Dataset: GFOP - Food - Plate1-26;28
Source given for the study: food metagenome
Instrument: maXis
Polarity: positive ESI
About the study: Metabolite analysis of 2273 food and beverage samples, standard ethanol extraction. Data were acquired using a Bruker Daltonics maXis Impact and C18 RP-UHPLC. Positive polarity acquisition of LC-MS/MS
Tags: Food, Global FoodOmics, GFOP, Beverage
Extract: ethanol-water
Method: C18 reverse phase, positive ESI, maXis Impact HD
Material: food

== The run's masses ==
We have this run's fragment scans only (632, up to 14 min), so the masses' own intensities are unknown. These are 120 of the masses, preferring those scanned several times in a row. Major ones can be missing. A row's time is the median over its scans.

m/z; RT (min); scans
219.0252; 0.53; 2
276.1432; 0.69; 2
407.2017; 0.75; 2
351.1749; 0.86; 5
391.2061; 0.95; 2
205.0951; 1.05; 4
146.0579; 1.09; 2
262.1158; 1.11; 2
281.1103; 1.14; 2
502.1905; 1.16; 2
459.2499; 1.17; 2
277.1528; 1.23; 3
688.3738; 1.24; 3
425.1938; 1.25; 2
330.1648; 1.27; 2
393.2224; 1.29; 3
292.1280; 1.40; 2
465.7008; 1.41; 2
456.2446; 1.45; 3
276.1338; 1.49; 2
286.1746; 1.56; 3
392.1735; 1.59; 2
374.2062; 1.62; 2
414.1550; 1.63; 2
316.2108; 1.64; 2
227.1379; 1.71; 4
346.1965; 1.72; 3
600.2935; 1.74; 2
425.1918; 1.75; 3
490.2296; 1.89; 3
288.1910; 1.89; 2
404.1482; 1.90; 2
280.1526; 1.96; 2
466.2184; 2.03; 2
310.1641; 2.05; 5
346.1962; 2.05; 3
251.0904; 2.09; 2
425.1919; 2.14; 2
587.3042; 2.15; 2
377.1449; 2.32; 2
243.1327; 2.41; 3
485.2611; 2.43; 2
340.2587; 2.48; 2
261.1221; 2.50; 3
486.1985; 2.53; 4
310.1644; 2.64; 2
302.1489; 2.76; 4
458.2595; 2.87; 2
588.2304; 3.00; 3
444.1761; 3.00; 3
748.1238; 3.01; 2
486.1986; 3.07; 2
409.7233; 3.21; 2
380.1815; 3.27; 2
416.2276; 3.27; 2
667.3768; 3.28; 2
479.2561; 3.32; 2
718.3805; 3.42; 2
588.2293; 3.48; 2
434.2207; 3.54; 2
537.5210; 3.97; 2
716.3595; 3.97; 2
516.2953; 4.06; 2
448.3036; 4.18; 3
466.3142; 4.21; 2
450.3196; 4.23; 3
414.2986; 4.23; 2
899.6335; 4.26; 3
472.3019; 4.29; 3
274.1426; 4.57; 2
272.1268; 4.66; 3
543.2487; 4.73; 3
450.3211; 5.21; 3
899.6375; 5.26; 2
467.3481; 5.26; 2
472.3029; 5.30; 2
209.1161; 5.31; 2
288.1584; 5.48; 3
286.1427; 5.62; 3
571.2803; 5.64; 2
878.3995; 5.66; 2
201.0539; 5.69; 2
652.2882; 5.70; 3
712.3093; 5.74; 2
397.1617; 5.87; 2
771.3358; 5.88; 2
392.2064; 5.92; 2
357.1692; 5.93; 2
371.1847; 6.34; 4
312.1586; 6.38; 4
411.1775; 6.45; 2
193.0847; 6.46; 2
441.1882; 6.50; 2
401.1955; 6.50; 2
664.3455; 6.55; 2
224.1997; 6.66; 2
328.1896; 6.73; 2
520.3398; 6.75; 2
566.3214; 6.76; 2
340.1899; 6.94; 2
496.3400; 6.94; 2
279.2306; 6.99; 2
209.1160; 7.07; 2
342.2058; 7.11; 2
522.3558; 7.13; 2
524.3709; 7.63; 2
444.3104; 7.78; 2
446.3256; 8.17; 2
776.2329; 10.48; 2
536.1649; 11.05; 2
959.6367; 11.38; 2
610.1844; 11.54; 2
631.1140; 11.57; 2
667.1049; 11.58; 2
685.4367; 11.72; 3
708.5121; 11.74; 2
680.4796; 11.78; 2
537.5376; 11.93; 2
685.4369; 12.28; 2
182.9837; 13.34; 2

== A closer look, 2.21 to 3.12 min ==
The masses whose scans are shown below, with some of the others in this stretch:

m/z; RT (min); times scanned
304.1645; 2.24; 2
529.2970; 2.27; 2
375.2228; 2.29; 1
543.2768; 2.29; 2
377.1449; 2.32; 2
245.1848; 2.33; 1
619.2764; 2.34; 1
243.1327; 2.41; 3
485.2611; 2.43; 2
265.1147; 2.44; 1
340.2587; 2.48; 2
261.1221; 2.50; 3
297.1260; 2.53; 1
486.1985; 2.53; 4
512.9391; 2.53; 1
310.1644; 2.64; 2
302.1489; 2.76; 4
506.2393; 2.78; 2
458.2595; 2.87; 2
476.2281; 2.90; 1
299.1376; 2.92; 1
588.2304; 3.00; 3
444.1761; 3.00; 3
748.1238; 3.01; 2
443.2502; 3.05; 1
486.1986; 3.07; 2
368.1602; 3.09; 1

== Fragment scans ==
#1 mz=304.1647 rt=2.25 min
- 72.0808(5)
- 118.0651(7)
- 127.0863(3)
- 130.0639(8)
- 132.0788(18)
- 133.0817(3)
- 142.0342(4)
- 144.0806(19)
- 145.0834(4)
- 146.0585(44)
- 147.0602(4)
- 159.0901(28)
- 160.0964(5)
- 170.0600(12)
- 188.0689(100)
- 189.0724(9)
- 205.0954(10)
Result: Tentatively Val-trp, CC(C)C(N)C(=O)NC(Cc1c[nH]c2ccccc12)C(=O)O or a related isomer (C16H21N3O3, [M+H]+). Class: Carboxylic acids and derivatives.
Peaks:
- 72.0808 = C4H10N+
- 118.0651 = C8H8N+ (C8H14N2O3 lost)
- 130.0639 = C9H8N+ (C7H14N2O3 lost)
- 132.0788 = C9H10N+ (C7H12N2O3 lost)
- 144.0806 = C10H10N+ (C6H12N2O3 lost)
- 146.0585 = C9H8NO+ (C7H14N2O2 lost)
- 159.0901 = C10H11N2+ (C6H11NO3 lost)
- 160.0964 = C7H14NO3+ (C9H8N2 lost)
- 170.0600 = C11H8NO+ (C5H14N2O2 lost)
- 188.0689 = C11H10NO2+ (C5H12N2O lost)
- 205.0954 = C11H13N2O2+ (C5H9NO lost)

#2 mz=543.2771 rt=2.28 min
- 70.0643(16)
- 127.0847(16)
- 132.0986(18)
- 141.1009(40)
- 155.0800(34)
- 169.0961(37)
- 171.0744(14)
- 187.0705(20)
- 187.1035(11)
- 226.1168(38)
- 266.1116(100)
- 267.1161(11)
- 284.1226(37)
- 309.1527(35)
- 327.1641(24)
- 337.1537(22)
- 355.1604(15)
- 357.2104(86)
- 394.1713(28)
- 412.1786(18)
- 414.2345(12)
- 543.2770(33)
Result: Ion C23H39N6O9+, likely [M+H]+ of C23H38N6O9; structure open. This scan alone may not settle the call.
Peaks:
- 70.0643 = C4H8N+
- 127.0847 = C6H11N2O+
- 141.1009 = C7H13N2O+
- 155.0800 = C7H11N2O2+
- 169.0961 = C8H13N2O2+
- 171.0744 = C7H11N2O3+
- 226.1168 = C10H16N3O3+
- 266.1116 = C12H16N3O4+
- 337.1537 = C20H21N2O3+
- 543.2770 = C23H39N6O9+ precursor

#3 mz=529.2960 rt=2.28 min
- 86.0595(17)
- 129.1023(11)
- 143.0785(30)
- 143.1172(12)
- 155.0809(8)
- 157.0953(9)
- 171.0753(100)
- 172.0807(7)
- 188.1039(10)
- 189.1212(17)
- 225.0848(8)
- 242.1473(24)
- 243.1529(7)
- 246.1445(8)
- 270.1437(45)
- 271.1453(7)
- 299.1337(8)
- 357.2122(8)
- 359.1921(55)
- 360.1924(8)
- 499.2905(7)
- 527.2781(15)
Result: Low-mass fragments fit 129.1023 C6H13N2O+, 86.0595 C4H8NO+.

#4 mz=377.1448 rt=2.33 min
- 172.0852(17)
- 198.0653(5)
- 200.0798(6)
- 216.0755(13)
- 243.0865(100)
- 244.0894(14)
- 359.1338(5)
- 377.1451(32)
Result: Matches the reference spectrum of Riboflavin. Formula C17H20N4O6, ion [M+H]+, structure [nH]1c(=O)nc2n(CC(O)C(O)C(O)CO)c3cc(C)c(C)cc3nc-2c1=O. Belongs to Pteridines and derivatives.
Peaks:
- 172.0852 = C10H10N3+
- 198.0653 = C11H8N3O+ (C6H13NO5 lost)
- 200.0798 = C11H10N3O+ (C6H11NO5 lost)
- 359.1338 = C17H19N4O5+ (H2O lost)
- 377.1451 = C17H21N4O6+ precursor

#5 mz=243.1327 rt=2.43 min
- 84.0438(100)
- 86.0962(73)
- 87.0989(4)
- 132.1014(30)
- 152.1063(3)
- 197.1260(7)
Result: The ion is C11H19N2O4+. Class: Carboxylic acids and derivatives.
Peaks:
- 84.0438 = C4H6NO+ (C7H13NO3 lost)
- 86.0962 = C5H12N+ (C6H7NO4 lost)
- 132.1014 = C6H14NO2+ (C5H5NO2 lost)
- 197.1260 = C10H17N2O2+ (CH2O2 lost)

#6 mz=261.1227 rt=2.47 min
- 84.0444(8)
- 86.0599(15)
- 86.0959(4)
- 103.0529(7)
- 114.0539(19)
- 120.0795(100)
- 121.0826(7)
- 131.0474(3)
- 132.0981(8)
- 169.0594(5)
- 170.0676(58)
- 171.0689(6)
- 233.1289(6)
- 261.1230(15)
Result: [M+H]+ of C14H16N2O3. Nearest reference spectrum cyclo(Phe-4-Hyp), O=C1NC(Cc2ccccc2)C(=O)N2CC(O)CC12; the fit is partial, so an isomer is as likely. Compound class: Organic acids and derivatives / Carboxylic acids and derivatives.
Peaks:
- 103.0529 = C8H7+ (C6H10N2O3 lost)
- 114.0539 = C5H8NO2+ (C9H9NO lost)
- 120.0795 = C8H10N+ (C6H7NO3 lost)
- 131.0474 = C9H7O+ (C5H10N2O2 lost)
- 261.1230 = C14H17N2O3+ precursor

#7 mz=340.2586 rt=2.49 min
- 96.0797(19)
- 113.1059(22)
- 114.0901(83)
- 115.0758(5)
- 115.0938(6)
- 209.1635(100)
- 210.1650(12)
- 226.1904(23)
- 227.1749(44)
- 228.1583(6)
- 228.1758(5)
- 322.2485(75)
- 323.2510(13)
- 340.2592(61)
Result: Tentatively O=C1CCCCCNC(=O)CCCCCNC(=O)CCCCCN1 or a related isomer (C18H33N3O3, [M+H]+). Class: Lactams.
Ranked candidates for C18H33N3O3 [M+H]+:
- O=C1CCCCCNC(=O)CCCCCNC(=O)CCCCCN1 (0.44)
- other (0.56)
Peaks:
- 96.0797 = C6H10N+
- 113.1059 = C6H13N2+
- 114.0901 = C6H12NO+
- 115.0758 = C6H11O2+
- 209.1635 = C12H21N2O+ (C6H13NO2 lost)
- 226.1904 = C12H24N3O+ (C6H10O2 lost)
- 227.1749 = C12H23N2O2+ (C6H11NO lost)
- 228.1583 = C12H22NO3+ (C6H12N2 lost)
- 322.2485 = C18H32N3O2+ (H2O lost)
- 340.2592 = C18H34N3O3+ precursor

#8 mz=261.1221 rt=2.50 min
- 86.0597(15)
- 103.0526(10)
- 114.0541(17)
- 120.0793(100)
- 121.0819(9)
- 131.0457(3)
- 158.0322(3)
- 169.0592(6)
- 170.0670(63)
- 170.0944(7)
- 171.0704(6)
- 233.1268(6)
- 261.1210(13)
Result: Tentative: cyclo(Phe-4-Hyp) (C14H16N2O3, [M+H]+), O=C1NC(Cc2ccccc2)C(=O)N2CC(O)CC12, or a close isomer. Compound class: Organic acids and derivatives / Carboxylic acids and derivatives.
Peaks:
- 103.0526 = C8H7+ (C6H10N2O3 lost)
- 114.0541 = C5H8NO2+ (C9H9NO lost)
- 120.0793 = C8H10N+ (C6H7NO3 lost)
- 233.1268 = C13H17N2O2+ (CO lost)
- 261.1210 = C14H17N2O3+ precursor

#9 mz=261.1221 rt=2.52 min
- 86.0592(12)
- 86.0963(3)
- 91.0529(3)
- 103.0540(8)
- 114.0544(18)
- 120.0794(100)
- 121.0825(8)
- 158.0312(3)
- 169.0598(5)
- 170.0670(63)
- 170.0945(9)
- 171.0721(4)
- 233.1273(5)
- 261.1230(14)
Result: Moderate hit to cyclo(Phe-4-Hyp), O=C1NC(Cc2ccccc2)C(=O)N2CC(O)CC12; C14H16N2O3 as [M+H]+. The formula is firmer than the structure. Compound class: Organic acids and derivatives > Carboxylic acids and derivatives.
Peaks:
- 103.0540 = C8H7+ (C6H10N2O3 lost)
- 114.0544 = C5H8NO2+ (C9H9NO lost)
- 120.0794 = C8H10N+ (C6H7NO3 lost)
- 233.1273 = C13H17N2O2+ (CO lost)
- 261.1230 = C14H17N2O3+ precursor

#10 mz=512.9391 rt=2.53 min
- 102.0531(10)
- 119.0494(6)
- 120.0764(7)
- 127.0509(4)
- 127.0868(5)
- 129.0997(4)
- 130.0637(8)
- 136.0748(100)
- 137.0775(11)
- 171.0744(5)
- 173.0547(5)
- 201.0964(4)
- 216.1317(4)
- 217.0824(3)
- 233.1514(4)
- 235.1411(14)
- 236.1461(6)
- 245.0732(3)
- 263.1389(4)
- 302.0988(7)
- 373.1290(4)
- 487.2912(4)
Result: Low-mass fragments fit 127.0868 C6H11N2O+, 102.0531 C4H8NO2+.

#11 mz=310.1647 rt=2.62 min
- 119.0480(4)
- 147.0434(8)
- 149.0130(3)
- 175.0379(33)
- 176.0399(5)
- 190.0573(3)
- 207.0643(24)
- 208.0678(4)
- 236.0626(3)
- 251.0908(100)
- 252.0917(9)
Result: C16H24NO5, seen as [M]+. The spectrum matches Sinapine, COc1cc(C=CC(=O)OCC[N+](C)(C)C)cc(OC)c1O (MSI level 2). Compound class: Phenylpropanoids and polyketides / Cinnamic acids and derivatives.
Peaks:
- 119.0480 = C8H7O+ (C8H17NO4 lost)
- 147.0434 = C9H7O2+ coumaroyl acylium
- 207.0643 = C11H11O4+ (*C(=O)C=Cc1cc(OC)c(O)c(OC)c1)
- 251.0908 = C13H15O5+ (*CCOC(=O)C=Cc1cc(OC)c(O)c(OC)c1)

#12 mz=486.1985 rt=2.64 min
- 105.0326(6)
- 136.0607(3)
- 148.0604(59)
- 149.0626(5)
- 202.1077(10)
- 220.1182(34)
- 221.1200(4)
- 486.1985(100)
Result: Tentative composition C23H28N5O7+.
Peaks:
- 105.0326 = C7H5O+
- 202.1077 = C10H12N5+
- 220.1182 = C10H14N5O+
- 486.1985 = C23H28N5O7+ precursor

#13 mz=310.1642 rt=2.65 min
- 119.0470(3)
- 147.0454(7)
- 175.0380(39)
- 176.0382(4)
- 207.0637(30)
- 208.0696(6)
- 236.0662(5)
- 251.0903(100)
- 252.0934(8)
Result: C16H24NO5, seen as [M]+. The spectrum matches Sinapine, COc1cc(C=CC(=O)OCC[N+](C)(C)C)cc(OC)c1O (MSI level 2). Compound class: Phenylpropanoids and polyketides > Cinnamic acids and derivatives.
Peaks:
- 119.0470 = C8H7O+ (C8H17NO4 lost)
- 207.0637 = C11H11O4+ (*C(=O)C=Cc1cc(OC)c(O)c(OC)c1)
- 251.0903 = C13H15O5+ (*CCOC(=O)C=Cc1cc(OC)c(O)c(OC)c1)

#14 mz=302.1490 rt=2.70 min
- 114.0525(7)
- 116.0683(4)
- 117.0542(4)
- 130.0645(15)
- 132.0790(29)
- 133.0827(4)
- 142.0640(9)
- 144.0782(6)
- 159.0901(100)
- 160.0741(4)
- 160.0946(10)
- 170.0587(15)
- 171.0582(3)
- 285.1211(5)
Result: Level 3: C16H19N3O3 | [M+H]+ | trp-pro or isomer | NC(Cc1c[nH]c2ccccc12)C(=O)N1CCCC1C(=O)O. (Organic acids and derivatives / Carboxylic acids and derivatives).
Peaks:
- 132.0790 = C9H10N+ (C7H10N2O3 lost)
- 144.0782 = C10H10N+ (C6H10N2O3 lost)
- 159.0901 = C10H11N2+ (C6H9NO3 lost)
- 170.0587 = C11H8NO+ (C5H12N2O2 lost)
- 285.1211 = C16H17N2O3+ (NH3 lost)

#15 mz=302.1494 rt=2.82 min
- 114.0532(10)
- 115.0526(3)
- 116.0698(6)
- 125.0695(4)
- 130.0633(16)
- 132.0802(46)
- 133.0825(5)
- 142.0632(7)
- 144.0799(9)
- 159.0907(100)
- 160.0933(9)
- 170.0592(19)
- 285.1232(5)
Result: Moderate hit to trp-pro, NC(Cc1c[nH]c2ccccc12)C(=O)N1CCCC1C(=O)O; C16H19N3O3 as [M+H]+. The formula is firmer than the structure. (Carboxylic acids and derivatives).
Peaks:
- 132.0802 = C9H10N+ (C7H10N2O3 lost)
- 144.0799 = C10H10N+ (C6H10N2O3 lost)
- 159.0907 = C10H11N2+ (C6H9NO3 lost)
- 170.0592 = C11H8NO+ (C5H12N2O2 lost)
- 285.1232 = C16H17N2O3+ (NH3 lost)

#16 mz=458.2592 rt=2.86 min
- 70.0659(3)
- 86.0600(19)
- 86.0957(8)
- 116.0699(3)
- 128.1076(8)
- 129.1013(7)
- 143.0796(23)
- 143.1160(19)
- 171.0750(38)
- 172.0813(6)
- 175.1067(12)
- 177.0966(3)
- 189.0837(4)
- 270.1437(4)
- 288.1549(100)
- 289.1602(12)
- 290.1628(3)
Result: Ion C20H36N5O7+, likely [M+H]+ of C20H35N5O7; structure open. Class: Carboxylic acids and derivatives.
Peaks:
- 86.0600 = C4H8NO+
- 86.0957 = C5H12N+
- 129.1013 = C6H13N2O+
- 143.0796 = C6H11N2O2+
- 143.1160 = C7H15N2O+
- 171.0750 = C7H11N2O3+
- 175.1067 = C7H15N2O3+

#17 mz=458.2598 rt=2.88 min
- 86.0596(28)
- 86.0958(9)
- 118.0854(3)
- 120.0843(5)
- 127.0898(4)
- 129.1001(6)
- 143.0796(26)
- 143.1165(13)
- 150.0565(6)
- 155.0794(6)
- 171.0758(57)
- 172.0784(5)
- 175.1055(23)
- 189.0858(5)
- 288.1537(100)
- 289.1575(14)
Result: Ion C20H36N5O7+, likely [M+H]+ of C20H35N5O7; structure open. Class: Carboxylic acids and derivatives.
Peaks:
- 86.0596 = C4H8NO+
- 86.0958 = C5H12N+
- 129.1001 = C6H13N2O+
- 143.0796 = C6H11N2O2+
- 143.1165 = C7H15N2O+
- 155.0794 = C7H11N2O2+
- 171.0758 = C7H11N2O3+
- 175.1055 = C7H15N2O3+
- 189.0858 = C7H13N2O4+
- 288.1537 = C12H22N3O5+ (C8H14N2O2 lost)

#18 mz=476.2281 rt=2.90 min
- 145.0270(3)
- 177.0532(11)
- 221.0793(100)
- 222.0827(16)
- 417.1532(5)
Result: Tentative composition C25H34NO8+.
Peaks:
- 177.0532 = C10H9O3+
- 221.0793 = C12H13O4+
- 417.1532 = C22H25O8+ (C3H9N lost)

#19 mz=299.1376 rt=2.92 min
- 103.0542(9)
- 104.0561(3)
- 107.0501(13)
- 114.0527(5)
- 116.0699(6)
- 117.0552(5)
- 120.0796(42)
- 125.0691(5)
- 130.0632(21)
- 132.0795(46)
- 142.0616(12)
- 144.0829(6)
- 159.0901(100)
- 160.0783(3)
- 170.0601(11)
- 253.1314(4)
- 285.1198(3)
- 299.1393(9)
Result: Ion C17H19N2O3+, likely [M+H]+ of C17H18N2O3; structure open. Class: Carboxylic acids and derivatives.
Ranked candidates for C17H18N2O3 [M+H]+:
- 2-(hex-5-ynoylamino)-3-(1H-indol-3-yl)propanoic acid, C#CCCCC(=O)NC(Cc1c[nH]c2ccccc12)C(=O)O (0.46)
- O=C(NC(Cc1c[nH]c2ccccc12)C(=O)O)C1CC=CC1 (0.08)
- other (0.46)
Peaks:
- 103.0542 = C8H7+ (C9H12N2O3 lost)
- 114.0527 = C5H8NO2+ (C12H11NO lost)
- 116.0699 = C5H10NO2+ (C12H9NO lost)
- 117.0552 = C5H9O3+ (C12H10N2 lost)
- 120.0796 = C8H10N+ (C9H9NO3 lost)
- 125.0691 = C6H9N2O+ (C11H10O2 lost)
- 130.0632 = C9H8N+ (C8H11NO3 lost)
- 132.0795 = C9H10N+ (C8H9NO3 lost)
- 159.0901 = C10H11N2+ (C7H8O3 lost)
- 170.0601 = C11H8NO+ (C6H11NO2 lost)
- 299.1393 = C17H19N2O3+ precursor

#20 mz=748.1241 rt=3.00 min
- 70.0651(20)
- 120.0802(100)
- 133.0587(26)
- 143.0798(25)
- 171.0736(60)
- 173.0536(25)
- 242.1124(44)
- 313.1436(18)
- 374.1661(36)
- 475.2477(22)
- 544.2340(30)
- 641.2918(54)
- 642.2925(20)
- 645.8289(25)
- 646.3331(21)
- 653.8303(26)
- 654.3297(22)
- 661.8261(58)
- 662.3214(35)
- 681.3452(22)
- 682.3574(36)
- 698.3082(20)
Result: Low-mass fragments fit 120.0802 C8H10N+, 70.0651 C4H8N+. Possible markers: 120.0802 (phenylalanine immonium), 70.0651 (proline immonium).

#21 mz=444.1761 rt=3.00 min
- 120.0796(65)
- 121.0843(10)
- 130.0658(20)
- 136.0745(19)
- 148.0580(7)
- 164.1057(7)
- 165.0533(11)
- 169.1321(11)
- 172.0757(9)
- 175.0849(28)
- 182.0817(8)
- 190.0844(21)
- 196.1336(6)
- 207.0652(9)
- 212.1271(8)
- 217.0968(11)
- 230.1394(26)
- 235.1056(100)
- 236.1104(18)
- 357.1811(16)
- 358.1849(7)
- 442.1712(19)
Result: Tentatively Asp-Phe-Tyr, NC(CC(=O)O)C(=O)NC(Cc1ccccc1)C(=O)NC(Cc1ccc(O)cc1)C(=O)O or a related isomer (C22H25N3O7, [M+H]+). Class: Polypeptides.
Peaks:
- 120.0796 = C8H10N+
- 136.0745 = C8H10NO+
- 148.0580 = C5H10NO4+
- 164.1057 = C10H14NO+
- 165.0533 = C9H9O3+
- 169.1321 = C9H17N2O+
- 172.0757 = C11H10NO+
- 175.0849 = C10H11N2O+
- 190.0844 = C11H12NO2+
- 212.1271 = C11H18NO3+
- 217.0968 = C12H13N2O2+
- 235.1056 = C12H15N2O3+
- 357.1811 = C20H25N2O4+ (C2HNO3 lost)

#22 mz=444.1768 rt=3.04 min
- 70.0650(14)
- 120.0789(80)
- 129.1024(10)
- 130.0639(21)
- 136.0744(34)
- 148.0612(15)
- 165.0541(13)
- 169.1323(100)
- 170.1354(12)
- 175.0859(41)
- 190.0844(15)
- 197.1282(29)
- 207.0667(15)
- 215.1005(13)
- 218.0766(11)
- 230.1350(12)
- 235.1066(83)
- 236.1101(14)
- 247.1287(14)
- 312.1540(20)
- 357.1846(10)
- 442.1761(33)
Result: Tentative composition C22H26N3O7+.
Ranked candidates for C22H25N3O7 [M+H]+:
- Asp-Phe-Tyr, NC(CC(=O)O)C(=O)NC(Cc1ccccc1)C(=O)NC(Cc1ccc(O)cc1)C(=O)O (0.21)
- Phe-Asp-Tyr, NC(Cc1ccccc1)C(=O)NC(CC(=O)O)C(=O)NC(Cc1ccc(O)cc1)C(=O)O (0.10)
- other (0.69)
Peaks:
- 70.0650 = C4H8N+
- 120.0789 = C8H10N+
- 129.1024 = C6H13N2O+
- 130.0639 = C9H8N+
- 136.0744 = C8H10NO+
- 165.0541 = C9H9O3+
- 169.1323 = C9H17N2O+
- 175.0859 = C10H11N2O+
- 190.0844 = C11H12NO2+
- 197.1282 = C10H17N2O2+
- 215.1005 = C9H15N2O4+
- 230.1350 = C11H20NO4+
- 235.1066 = C12H15N2O3+

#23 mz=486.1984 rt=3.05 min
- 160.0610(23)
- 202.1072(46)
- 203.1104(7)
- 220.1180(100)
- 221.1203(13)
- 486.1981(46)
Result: Tentative composition C20H33NNaO11+. This ion alone may not settle the call.
Peaks:
- 202.1072 = C9H16NO4+
- 220.1180 = C9H18NO5+

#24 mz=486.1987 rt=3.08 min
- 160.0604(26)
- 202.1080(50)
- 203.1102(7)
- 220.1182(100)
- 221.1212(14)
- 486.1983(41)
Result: The ion is C20H33NNaO11+. This ion alone may not settle the call.
Peaks:
- 160.0604 = C6H10NO4+

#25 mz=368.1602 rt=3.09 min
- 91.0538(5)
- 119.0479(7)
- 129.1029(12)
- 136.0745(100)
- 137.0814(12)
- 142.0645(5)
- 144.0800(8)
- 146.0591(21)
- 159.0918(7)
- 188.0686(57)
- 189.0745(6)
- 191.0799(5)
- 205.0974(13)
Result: Likely YW dipeptide, NC(Cc1ccc(O)cc1)C(=O)NC(Cc1c[nH]c2ccccc12)C(=O)O or a close isomer (C20H21N3O4, [M+H]+). Class: Carboxylic acids and derivatives.
Peaks:
- 91.0538 = C7H7+
- 119.0479 = C8H7O+
- 136.0745 = C8H10NO+
- 142.0645 = C10H8N+
- 144.0800 = C10H10N+
- 146.0591 = C9H8NO+
- 159.0918 = C10H11N2+
- 188.0686 = C11H10NO2+ (C9H12N2O2 lost)
- 191.0799 = C10H11N2O2+ (C10H11NO2 lost)
- 205.0974 = C16H13+ (C4H9N3O4 lost)

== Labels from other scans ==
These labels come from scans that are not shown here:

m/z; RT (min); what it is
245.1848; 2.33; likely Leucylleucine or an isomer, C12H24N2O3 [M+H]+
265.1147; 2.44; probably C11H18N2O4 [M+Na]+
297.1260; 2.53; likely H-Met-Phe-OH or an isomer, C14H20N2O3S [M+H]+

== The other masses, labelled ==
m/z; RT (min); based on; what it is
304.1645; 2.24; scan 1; tentatively Val-trp or an isomer, C16H21N3O3 [M+H]+
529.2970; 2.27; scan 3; no label
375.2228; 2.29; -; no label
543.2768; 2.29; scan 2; probably C23H38N6O9 [M+H]+
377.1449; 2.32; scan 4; putatively Riboflavin, C17H20N4O6 [M+H]+
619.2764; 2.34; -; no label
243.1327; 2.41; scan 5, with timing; probably [M+H]+ of the molecule that gives 265.1147 (C11H18N2O4)
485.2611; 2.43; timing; probably [2M+H]+ of the molecule that gives 265.1147 (C11H18N2O4)
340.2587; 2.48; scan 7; tentatively O=C1CCCCCNC(=O)CCCCCNC(=O)CCCCCN1 or an isomer, C18H33N3O3 [M+H]+, usually a lab contaminant
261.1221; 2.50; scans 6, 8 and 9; tentatively cyclo(Phe-4-Hyp) or an isomer, C14H16N2O3 [M+H]+
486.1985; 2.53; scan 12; tentatively C23H28N5O7+
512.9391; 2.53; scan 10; no label
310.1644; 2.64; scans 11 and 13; putatively Sinapine, C16H24NO5 [M]+
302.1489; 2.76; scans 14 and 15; tentatively trp-pro or an isomer, C16H19N3O3 [M+H]+
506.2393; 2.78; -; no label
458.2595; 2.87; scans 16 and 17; probably C20H35N5O7 [M+H]+
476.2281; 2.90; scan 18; tentatively C25H34NO8+
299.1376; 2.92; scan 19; probably C17H18N2O3 [M+H]+
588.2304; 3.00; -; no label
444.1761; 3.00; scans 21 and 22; tentatively Asp-Phe-Tyr or an isomer, C22H25N3O7 [M+H]+
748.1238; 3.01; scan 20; no label
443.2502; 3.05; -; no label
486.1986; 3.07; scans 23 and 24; tentatively C20H33NNaO11+
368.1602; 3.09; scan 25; likely YW dipeptide or an isomer, C20H21N3O4 [M+H]+

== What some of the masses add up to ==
- At 2.44 min, 3 masses probably come from one molecule, C11H18N2O4: 265.1147 [M+Na]+, 243.1327 [M+H]+ and 485.2611 [2M+H]+.